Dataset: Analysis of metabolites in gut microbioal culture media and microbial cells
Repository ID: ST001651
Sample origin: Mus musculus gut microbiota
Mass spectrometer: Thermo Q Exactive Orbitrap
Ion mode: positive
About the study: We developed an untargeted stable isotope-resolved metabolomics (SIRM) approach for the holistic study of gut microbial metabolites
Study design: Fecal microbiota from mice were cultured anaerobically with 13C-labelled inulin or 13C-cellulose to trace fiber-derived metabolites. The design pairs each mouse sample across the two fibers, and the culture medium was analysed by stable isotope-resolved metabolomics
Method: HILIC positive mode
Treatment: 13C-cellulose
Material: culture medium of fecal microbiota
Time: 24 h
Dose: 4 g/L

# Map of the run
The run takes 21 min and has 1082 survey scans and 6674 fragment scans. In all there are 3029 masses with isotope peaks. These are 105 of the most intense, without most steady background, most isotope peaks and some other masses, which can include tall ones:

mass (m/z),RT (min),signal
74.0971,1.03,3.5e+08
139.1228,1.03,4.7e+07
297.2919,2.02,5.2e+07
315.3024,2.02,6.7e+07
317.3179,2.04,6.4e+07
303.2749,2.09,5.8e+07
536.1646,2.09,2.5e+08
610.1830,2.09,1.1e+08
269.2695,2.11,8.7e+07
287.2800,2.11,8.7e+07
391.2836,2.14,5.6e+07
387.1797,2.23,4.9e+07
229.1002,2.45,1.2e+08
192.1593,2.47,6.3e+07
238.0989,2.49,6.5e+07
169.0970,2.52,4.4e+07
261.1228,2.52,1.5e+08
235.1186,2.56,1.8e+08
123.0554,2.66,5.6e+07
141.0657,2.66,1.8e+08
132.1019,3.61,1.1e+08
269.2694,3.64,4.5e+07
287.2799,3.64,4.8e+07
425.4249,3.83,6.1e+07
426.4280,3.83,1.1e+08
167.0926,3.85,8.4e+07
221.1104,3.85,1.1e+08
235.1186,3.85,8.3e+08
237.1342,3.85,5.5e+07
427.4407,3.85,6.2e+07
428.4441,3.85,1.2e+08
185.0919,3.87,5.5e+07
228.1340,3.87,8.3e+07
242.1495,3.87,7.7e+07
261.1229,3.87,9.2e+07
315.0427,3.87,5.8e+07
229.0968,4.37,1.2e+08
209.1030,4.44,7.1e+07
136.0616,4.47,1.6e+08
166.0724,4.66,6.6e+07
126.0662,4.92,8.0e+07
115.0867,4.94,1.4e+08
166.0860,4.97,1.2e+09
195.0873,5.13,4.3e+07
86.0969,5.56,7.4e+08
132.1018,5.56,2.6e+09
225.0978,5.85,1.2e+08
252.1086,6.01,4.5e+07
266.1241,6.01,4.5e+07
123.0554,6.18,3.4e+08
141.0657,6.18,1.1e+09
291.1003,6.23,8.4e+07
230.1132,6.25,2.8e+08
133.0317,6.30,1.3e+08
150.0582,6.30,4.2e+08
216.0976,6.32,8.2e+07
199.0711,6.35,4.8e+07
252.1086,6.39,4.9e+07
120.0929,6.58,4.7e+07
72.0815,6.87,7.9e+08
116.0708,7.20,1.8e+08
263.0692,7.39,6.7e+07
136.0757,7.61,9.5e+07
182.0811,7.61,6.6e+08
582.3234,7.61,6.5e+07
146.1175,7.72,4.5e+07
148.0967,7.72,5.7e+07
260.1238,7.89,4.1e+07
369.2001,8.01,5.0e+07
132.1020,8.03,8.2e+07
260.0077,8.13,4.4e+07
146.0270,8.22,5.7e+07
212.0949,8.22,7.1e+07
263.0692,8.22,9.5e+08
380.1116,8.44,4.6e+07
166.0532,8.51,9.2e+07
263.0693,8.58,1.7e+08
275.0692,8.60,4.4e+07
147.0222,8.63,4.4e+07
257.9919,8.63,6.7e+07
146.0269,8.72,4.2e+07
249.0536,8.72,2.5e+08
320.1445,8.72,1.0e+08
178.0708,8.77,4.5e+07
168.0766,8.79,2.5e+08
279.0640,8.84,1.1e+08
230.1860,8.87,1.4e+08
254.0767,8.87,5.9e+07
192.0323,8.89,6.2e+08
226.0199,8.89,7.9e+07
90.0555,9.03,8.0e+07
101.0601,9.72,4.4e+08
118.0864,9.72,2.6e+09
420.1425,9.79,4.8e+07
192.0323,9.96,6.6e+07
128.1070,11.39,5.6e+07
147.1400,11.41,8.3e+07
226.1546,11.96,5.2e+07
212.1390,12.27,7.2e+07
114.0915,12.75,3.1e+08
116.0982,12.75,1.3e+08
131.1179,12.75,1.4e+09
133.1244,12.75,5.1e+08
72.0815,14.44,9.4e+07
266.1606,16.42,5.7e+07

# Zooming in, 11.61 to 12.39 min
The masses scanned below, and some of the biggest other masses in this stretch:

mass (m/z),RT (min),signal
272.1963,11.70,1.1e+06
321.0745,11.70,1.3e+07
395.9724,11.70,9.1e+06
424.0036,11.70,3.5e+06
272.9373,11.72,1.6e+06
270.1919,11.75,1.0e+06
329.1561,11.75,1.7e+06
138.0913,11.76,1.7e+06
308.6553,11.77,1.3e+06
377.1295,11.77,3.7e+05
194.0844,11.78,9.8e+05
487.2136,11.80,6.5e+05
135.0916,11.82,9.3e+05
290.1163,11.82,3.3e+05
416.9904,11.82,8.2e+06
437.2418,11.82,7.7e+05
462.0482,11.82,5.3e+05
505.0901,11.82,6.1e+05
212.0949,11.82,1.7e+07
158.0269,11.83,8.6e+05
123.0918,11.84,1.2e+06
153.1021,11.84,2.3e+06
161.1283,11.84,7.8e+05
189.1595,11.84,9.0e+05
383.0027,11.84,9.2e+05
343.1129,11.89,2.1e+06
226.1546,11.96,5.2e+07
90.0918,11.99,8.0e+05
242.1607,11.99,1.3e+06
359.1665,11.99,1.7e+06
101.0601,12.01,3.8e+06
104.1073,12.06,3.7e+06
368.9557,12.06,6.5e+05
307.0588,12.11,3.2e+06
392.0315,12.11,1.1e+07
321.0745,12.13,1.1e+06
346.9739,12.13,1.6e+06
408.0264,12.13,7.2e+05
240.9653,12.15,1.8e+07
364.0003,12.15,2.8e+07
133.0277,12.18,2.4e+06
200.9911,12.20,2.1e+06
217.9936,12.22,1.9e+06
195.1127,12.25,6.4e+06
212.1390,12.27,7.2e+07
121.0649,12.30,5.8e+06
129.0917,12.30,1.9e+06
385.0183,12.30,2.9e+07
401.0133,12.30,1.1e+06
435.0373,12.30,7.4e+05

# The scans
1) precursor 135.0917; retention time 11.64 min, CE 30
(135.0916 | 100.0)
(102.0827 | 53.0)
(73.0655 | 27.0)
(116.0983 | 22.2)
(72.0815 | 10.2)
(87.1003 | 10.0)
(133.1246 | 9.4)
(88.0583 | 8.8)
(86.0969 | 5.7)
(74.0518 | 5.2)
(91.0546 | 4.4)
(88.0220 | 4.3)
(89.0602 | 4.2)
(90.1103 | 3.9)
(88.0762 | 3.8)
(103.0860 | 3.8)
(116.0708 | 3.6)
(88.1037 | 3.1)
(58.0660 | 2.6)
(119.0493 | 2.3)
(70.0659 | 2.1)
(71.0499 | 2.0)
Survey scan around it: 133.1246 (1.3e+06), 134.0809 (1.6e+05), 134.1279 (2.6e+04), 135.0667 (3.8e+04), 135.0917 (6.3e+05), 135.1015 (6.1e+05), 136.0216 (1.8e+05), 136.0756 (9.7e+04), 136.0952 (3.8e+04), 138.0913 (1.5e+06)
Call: Composition C8H11N2+; not identified further. Another ion of the same compound would help confirm this. Some main peaks are unassigned, so the spectrum may be mixed. The spectrum may be mixed.

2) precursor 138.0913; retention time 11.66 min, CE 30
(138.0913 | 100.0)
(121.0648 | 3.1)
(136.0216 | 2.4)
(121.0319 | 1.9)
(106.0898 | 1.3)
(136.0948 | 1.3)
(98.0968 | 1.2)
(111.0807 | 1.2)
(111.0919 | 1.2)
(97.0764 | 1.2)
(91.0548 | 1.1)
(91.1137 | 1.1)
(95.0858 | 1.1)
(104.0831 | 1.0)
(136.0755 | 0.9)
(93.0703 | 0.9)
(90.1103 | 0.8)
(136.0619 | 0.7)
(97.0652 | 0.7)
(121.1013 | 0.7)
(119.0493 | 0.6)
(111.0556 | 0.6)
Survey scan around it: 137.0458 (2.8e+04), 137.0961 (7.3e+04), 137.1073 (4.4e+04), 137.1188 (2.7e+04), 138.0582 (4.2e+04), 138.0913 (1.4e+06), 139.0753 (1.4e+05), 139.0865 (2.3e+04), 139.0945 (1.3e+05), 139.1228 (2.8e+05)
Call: Ion C8H12NO+, likely [M+H]+ of C8H11NO; structure open.

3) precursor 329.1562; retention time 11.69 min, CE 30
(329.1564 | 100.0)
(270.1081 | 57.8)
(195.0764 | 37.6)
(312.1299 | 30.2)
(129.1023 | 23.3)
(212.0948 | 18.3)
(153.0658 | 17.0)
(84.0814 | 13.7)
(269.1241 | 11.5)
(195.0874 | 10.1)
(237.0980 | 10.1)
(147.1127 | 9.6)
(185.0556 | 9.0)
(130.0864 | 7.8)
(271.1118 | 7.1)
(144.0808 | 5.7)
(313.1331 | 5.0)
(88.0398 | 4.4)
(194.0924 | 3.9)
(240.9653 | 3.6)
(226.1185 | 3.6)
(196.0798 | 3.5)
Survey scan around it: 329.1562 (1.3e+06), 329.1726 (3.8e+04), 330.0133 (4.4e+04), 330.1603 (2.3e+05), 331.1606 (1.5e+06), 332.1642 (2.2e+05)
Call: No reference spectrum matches. No confident formula. Precursor loses NH3 to 312.1299. By mass alone: 147.1127 C6H15N2O2+, 88.0398 C3H6NO2+, 84.0814 C5H10N+.

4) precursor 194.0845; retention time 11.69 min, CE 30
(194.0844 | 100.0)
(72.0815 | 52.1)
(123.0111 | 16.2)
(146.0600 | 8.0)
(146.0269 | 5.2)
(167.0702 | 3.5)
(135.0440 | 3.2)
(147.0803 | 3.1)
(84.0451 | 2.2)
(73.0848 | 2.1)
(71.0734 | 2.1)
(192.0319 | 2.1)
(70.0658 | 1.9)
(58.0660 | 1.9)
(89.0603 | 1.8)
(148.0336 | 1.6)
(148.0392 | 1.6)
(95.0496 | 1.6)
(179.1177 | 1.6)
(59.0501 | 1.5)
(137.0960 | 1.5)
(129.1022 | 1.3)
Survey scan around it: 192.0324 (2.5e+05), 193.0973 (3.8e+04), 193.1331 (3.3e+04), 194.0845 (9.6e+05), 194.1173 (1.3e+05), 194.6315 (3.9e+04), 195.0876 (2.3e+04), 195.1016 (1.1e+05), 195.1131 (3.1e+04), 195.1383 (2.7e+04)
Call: Composition C7H16NO3S+; not identified further. Estimated probability 0.95. Class: Organic sulfonic acids and derivatives.
Structure candidates, most likely first: C=C[N+](C)(C)CCCS(=O)(=O)O as [M]+ (in silico) 0.15; 3-[2-hydroxypropyl(methyl)amino]propane-1-sulfonic acid, CC(O)CN(C)CCCS(=O)(=O)O as [M+H-H2O]+ 0.08; C[N+](C)(CCO)CCCS(=O)(=O)[O-] as [M+H-H2O]+ 0.06; none of these 0.71
Assigned peaks: 72.0815 = C4H10N+; 84.0451 = C4H6NO+; 123.0111 = C3H7O3S+; 146.0269 = C5H8NO2S+; 194.0844 = C7H16NO3S+ precursor

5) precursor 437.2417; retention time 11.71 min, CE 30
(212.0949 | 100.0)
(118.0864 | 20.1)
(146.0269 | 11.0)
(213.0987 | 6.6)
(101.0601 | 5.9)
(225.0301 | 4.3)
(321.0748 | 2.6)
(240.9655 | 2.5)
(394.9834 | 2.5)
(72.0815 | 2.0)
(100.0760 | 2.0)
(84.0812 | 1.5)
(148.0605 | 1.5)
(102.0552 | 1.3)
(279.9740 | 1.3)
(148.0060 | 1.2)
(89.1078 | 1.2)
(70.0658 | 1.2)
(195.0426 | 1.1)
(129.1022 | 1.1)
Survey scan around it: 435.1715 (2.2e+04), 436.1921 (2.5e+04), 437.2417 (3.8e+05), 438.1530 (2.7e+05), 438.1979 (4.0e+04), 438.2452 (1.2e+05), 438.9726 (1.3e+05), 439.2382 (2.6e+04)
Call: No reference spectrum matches. No confident formula. By mass alone: 118.0864 C5H12NO2+, 101.0601 C5H9O2+.

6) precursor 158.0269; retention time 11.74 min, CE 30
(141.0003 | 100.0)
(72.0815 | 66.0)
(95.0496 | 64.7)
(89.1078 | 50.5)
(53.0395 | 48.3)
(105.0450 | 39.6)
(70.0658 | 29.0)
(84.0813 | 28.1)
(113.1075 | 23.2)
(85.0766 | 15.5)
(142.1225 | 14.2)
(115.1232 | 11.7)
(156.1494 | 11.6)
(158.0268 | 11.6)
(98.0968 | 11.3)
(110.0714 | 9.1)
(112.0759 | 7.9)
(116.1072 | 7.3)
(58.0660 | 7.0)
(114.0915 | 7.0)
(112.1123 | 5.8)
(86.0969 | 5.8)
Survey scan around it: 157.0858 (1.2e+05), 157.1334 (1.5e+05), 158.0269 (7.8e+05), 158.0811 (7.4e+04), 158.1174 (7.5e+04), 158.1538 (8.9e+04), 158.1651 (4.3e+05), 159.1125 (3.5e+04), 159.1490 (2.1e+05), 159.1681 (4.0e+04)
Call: Tentatively Benzenesulfonamide, NS(=O)(=O)c1ccccc1 (C6H7NO2S, [M+H]+).

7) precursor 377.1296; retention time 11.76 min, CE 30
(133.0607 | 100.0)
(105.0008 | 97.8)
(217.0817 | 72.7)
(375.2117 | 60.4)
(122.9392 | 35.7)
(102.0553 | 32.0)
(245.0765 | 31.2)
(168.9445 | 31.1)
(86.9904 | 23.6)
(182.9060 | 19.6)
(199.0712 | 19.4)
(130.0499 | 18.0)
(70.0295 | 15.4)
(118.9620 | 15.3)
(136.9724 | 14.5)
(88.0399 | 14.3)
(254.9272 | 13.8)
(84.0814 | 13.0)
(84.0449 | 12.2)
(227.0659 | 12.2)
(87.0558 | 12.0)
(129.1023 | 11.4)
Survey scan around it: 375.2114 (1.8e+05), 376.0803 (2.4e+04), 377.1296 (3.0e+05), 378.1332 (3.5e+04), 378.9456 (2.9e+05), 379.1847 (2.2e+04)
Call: [M+H]+ of C13H20N4O9; a weak lead is Asp-Glu-Asn, NC(=O)CC(NC(=O)C(CCC(=O)O)NC(=O)C(N)CC(=O)O)C(=O)O or something close to it. Estimated probability 0.51.
Structure candidates for C13H20N4O9 [M+H]+, most likely first: Asp-Glu-Asn, NC(=O)CC(NC(=O)C(CCC(=O)O)NC(=O)C(N)CC(=O)O)C(=O)O 0.26; none of these 0.74
Assigned peaks: 70.0295 = C3H4NO+; 84.0449 = C4H6NO+; 84.0814 = C5H10N+; 87.0558 = C3H7N2O+; 88.0399 = C3H6NO2+; 102.0553 = C4H8NO2+; 129.1023 = C6H13N2O+; 130.0499 = C5H8NO3+; 133.0607 = C4H9N2O3+; 199.0712 = C8H11N2O4+; 217.0817 = C8H13N2O5+; 227.0659 = C9H11N2O5+; 245.0765 = C9H13N2O6+

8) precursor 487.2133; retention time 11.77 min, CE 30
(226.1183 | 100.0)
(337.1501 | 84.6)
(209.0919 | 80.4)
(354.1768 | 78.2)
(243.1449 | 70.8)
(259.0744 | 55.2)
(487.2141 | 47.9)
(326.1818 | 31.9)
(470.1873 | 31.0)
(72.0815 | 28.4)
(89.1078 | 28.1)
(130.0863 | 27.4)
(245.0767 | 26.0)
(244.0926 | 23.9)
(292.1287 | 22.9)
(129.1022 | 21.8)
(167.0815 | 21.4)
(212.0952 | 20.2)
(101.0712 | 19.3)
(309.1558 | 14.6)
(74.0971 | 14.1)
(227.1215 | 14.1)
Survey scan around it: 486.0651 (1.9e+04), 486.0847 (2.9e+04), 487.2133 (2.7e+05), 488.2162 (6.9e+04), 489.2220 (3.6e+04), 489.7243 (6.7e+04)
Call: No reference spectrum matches. Candidate ion formulas, none certain: C19H31N6O9+ 0.14. Precursor loses NH3 to 470.1873. By mass alone: 101.0712 C4H9N2O+, 89.1078 C4H13N2+, 74.0971 C4H12N+, 72.0815 C4H10N+.

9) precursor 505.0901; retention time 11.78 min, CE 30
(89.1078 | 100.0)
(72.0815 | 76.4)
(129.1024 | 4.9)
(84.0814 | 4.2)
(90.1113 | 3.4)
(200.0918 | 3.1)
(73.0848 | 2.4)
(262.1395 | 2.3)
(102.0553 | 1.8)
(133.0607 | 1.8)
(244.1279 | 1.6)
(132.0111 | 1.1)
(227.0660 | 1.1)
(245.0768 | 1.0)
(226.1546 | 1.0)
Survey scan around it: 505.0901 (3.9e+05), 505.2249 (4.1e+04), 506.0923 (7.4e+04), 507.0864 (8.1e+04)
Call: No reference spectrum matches. No confident formula. By mass alone: 89.1078 C4H13N2+, 72.0815 C4H10N+.

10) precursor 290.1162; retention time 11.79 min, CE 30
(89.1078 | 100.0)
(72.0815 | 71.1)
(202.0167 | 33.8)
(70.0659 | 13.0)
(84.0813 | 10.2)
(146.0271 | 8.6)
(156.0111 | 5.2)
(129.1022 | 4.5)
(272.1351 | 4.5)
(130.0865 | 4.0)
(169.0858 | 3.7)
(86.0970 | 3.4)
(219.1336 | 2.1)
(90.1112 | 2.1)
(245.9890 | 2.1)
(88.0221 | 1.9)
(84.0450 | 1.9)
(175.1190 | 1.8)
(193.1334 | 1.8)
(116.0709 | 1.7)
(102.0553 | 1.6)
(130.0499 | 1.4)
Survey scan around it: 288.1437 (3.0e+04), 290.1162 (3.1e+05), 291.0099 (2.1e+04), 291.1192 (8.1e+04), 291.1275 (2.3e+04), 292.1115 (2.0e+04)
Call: Best ion formula, uncertain: C11H20N3O4S+. Estimated probability 0.60.
Assigned peaks: 70.0659 = C4H8N+; 72.0815 = C4H10N+; 84.0813 = C5H10N+; 89.1078 = C4H13N2+; 129.1022 = C6H13N2O+; 130.0865 = C6H12NO2+; 146.0271 = C5H8NO2S+; 156.0111 = C6H6NO2S+; 202.0167 = C7H8NO4S+

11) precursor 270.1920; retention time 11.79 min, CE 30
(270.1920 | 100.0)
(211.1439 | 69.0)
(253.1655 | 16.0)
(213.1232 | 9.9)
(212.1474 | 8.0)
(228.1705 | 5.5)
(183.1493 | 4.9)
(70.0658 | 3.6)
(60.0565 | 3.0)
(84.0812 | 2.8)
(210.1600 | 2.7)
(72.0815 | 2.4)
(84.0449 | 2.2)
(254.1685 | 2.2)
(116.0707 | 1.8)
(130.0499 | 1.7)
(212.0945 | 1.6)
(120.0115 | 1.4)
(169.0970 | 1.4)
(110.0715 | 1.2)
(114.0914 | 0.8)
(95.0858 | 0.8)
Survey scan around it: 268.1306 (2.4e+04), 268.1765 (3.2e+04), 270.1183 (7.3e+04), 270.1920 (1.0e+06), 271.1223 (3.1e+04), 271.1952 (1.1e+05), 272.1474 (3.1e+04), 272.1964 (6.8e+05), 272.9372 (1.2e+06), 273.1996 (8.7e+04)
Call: [M+H]+ of C12H23N5O2; a weak lead is cyclo(L-Leu-Arg), CC(C)CC1NC(=O)C(CCCNC(=N)N)NC1=O or something close to it. Estimated probability 0.52.
Assigned peaks: 70.0658 = C4H8N+; 183.1493 = C10H19N2O+; 211.1439 = C11H19N2O2+; 213.1232 = C8H15N5O2+•; 228.1705 = C11H22N3O2+; 253.1655 = C12H21N4O2+; 270.1920 = C12H24N5O2+ precursor

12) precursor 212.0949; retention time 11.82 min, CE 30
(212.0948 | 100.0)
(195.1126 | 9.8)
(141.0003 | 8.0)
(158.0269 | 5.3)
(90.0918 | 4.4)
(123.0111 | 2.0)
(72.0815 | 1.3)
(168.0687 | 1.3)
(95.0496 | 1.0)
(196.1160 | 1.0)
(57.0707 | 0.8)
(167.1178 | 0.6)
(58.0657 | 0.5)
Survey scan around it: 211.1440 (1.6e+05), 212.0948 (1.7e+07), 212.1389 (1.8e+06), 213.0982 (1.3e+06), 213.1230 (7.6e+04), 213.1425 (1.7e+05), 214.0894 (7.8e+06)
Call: Best ion formula, uncertain: C7H18NO4S+.

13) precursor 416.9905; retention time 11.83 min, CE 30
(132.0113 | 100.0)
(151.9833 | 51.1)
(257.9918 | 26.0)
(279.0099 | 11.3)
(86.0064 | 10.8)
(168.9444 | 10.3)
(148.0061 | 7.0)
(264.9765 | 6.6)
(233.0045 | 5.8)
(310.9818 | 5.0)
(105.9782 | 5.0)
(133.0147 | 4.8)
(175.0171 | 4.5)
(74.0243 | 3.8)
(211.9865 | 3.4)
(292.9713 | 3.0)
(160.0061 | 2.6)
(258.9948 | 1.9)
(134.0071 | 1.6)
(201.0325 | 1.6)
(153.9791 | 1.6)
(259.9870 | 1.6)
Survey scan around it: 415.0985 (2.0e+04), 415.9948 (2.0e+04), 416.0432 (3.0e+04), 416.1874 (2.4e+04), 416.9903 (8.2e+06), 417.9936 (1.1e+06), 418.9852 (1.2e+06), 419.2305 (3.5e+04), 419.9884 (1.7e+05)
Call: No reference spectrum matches. Candidate ion formulas, none certain: C10H13N2O12S2+ 0.42.

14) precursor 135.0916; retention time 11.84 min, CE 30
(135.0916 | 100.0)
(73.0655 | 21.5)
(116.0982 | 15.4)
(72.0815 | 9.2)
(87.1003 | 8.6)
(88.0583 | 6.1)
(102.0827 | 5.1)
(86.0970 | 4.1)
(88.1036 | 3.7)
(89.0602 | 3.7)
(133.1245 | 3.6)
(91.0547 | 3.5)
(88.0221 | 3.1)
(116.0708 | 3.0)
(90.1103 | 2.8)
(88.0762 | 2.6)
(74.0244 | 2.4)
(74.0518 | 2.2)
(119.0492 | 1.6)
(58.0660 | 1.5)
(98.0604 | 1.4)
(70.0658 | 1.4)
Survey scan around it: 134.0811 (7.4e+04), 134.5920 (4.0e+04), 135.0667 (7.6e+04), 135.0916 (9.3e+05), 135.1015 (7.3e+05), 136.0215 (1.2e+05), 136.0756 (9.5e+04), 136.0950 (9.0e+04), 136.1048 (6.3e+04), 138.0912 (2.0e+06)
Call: Best ion formula, uncertain: C8H11N2+. Another ion of the same compound would help confirm this.

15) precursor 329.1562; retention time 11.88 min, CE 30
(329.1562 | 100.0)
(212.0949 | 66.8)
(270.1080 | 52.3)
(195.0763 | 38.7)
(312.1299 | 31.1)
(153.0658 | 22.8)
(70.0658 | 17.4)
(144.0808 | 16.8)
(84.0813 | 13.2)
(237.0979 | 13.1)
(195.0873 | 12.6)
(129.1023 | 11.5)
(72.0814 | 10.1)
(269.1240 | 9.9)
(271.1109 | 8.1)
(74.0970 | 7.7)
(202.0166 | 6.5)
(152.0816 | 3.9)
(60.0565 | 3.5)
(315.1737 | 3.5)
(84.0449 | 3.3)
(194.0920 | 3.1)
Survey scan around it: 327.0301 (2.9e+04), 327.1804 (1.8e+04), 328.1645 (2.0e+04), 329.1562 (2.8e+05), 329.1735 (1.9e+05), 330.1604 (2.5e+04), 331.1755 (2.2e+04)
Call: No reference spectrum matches. No confident formula. Precursor loses NH3 to 312.1299. By mass alone: 152.0816 C7H10N3O+, 84.0813 C5H10N+, 74.0970 C4H12N+, 72.0814 C4H10N+, 70.0658 C4H8N+.

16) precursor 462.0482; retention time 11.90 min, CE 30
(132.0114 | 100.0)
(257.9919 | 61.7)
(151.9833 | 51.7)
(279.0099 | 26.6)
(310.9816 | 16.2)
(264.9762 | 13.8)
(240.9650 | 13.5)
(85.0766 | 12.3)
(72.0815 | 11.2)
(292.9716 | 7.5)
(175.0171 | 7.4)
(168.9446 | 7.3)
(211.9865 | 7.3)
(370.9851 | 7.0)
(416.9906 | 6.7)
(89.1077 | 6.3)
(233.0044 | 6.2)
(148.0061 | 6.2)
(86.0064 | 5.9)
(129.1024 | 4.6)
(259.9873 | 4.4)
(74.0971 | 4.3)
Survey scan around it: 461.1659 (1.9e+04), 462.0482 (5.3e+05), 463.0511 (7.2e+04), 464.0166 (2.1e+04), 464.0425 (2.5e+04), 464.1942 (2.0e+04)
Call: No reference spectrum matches. Candidate ion formulas, none certain: C14H17N5O9PS+ 0.24; C12H20N3O12S2+ 0.10; C12H22N3O10P2S+ 0.09. By mass alone: 89.1077 C4H13N2+, 85.0766 C4H9N2+, 72.0815 C4H10N+.

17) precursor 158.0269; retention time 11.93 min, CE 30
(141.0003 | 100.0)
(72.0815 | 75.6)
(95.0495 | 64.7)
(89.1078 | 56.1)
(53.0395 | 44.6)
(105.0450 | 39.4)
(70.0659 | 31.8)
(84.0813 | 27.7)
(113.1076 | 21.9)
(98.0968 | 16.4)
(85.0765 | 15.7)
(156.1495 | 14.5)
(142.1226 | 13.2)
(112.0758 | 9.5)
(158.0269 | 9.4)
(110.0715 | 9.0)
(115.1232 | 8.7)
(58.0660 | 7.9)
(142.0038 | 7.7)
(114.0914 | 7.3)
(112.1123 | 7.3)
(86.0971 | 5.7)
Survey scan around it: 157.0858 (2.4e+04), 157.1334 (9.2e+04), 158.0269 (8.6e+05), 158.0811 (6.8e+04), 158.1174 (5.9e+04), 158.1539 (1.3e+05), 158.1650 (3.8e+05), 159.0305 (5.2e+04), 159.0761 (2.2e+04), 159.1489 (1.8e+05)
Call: Tentatively Benzenesulfonamide, NS(=O)(=O)c1ccccc1 (C6H7NO2S, [M+H]+).

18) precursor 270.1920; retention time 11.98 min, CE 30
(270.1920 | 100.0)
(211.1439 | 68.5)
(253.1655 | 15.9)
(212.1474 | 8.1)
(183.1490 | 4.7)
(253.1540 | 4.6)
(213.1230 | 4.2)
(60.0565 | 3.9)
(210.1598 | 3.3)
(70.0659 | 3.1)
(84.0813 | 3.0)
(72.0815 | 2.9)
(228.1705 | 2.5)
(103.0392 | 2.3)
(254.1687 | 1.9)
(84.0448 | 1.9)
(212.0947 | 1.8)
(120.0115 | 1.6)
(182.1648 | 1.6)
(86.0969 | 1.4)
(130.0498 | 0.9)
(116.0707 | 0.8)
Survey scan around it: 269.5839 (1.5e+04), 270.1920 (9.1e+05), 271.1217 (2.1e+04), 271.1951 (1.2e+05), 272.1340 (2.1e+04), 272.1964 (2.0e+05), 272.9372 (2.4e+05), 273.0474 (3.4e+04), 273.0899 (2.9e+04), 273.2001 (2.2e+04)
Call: [M+H]+ of C12H23N5O2; a weak lead is cyclo(L-Leu-Arg), CC(C)CC1NC(=O)C(CCCNC(=N)N)NC1=O or something close to it. Estimated probability 0.51.
Structure candidates for C12H23N5O2 [M+H]+, most likely first: cyclo(L-Leu-Arg), CC(C)CC1NC(=O)C(CCCNC(=N)N)NC1=O 0.36; CCC(C)C1NC(=O)C(CCCNC(=N)N)NC1=O (in silico) 0.08; none of these 0.56
Assigned peaks: 70.0659 = C4H8N+; 72.0815 = C4H10N+; 84.0813 = C5H10N+; 183.1490 = C10H19N2O+; 210.1598 = C11H20N3O+; 211.1439 = C11H19N2O2+; 253.1655 = C12H21N4O2+; 270.1920 = C12H24N5O2+ precursor

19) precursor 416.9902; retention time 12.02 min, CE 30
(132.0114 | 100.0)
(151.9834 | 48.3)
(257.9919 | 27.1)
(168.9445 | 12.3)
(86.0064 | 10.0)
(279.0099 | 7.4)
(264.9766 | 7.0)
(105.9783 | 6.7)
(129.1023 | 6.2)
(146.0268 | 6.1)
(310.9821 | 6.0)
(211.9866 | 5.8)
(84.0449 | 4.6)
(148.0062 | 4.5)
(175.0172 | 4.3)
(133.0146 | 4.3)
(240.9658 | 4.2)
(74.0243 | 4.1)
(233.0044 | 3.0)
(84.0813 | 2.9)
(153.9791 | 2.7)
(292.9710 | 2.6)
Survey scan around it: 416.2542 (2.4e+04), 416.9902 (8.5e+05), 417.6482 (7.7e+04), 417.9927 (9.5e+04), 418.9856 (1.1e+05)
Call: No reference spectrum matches. Candidate ion formulas, none certain: C10H13N2O12S2+ 0.48.

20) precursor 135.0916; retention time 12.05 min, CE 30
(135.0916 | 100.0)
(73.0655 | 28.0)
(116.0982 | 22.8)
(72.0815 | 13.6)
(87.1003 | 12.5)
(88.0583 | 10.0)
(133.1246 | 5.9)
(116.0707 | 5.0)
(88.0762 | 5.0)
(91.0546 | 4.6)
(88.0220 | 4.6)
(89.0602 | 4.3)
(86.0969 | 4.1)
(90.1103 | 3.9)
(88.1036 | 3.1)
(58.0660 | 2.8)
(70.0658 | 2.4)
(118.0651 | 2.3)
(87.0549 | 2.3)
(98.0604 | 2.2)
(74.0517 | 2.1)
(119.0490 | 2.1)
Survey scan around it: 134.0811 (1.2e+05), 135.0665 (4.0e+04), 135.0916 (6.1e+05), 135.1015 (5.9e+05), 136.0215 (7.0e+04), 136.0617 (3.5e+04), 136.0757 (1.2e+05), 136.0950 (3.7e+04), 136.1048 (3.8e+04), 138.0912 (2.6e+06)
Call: Best ion formula, uncertain: C8H11N2+. Another ion of the same compound would help confirm this. The spectrum may be mixed.

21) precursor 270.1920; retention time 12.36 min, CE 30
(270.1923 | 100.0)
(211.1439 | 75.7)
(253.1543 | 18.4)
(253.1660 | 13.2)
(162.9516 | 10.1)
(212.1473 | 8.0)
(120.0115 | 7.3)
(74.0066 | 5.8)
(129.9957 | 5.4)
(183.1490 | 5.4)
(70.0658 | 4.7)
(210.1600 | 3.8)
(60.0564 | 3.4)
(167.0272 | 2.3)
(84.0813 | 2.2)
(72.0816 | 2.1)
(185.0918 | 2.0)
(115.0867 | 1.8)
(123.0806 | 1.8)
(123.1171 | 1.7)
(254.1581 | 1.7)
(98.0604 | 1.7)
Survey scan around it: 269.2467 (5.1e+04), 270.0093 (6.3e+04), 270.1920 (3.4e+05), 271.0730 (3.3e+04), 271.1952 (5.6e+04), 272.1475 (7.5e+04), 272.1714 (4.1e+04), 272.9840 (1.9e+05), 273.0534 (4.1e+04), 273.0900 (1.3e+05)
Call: Ion C12H24N5O2+, likely [M+H]+ of C12H23N5O2; structure open. Estimated probability 0.86.
Structure candidates for C12H23N5O2 [M+H]+, most likely first: cyclo(L-Leu-Arg), CC(C)CC1NC(=O)C(CCCNC(=N)N)NC1=O 0.52; CCC(C)C1NC(=O)C(CCCNC(=N)N)NC1=O (in silico) 0.03; none of these 0.45
Assigned peaks: 70.0658 = C4H8N+; 183.1490 = C10H19N2O+; 210.1600 = C11H20N3O+; 211.1439 = C11H19N2O2+; 253.1660 = C12H21N4O2+; 270.1923 = C12H24N5O2+ precursor

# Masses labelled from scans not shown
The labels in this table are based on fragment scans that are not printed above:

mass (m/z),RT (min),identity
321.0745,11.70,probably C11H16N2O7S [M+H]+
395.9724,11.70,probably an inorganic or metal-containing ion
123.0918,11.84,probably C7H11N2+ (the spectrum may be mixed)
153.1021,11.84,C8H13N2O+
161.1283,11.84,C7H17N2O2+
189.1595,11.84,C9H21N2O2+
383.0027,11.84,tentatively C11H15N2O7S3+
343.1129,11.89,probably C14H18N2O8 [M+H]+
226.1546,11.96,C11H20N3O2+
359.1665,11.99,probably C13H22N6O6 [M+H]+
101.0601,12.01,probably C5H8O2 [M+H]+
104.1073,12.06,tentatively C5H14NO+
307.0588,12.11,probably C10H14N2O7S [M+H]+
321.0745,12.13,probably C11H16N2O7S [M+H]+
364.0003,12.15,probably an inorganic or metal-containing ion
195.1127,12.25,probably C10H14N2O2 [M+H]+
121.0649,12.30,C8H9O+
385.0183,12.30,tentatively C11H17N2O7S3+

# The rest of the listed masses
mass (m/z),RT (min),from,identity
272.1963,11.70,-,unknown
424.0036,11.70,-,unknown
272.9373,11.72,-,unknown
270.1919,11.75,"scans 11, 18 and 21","tentatively cyclo(L-Leu-Arg) or an isomer, C12H23N5O2 [M+H]+"
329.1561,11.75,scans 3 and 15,unknown
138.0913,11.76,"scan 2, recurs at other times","probably C8H11NO [M+H]+ (perhaps background, or a peak's tail)"
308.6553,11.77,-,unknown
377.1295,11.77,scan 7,"tentatively Asp-Glu-Asn or an isomer, C13H20N4O9 [M+H]+"
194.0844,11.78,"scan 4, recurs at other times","C7H16NO3S+ (perhaps background, or a peak's tail)"
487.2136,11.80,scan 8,unknown
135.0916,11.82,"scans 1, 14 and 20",probably C8H11N2+ (the spectrum may be mixed)
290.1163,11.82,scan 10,tentatively C11H20N3O4S+
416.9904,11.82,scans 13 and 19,unknown
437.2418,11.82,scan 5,unknown
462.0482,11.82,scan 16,unknown
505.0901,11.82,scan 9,unknown
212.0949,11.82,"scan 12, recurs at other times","tentatively C7H18NO4S+ (perhaps background, or a peak's tail)"
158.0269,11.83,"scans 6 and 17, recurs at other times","tentatively Benzenesulfonamide, C6H7NO2S [M+H]+ (perhaps background, or a peak's tail)"
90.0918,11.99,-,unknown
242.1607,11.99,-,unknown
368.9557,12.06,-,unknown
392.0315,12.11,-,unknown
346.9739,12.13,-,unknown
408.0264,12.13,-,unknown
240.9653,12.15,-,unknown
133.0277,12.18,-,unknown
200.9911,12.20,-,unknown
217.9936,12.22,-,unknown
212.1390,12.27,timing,probably [M+NH4]+ of the molecule that gives 195.1127 (C10H14N2O2)
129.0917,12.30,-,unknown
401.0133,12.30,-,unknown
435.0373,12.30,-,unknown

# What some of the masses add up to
- At 12.25 min, 2 masses probably come from one molecule, C10H14N2O2: 195.1127 [M+H]+ and 212.1390 [M+NH4]+.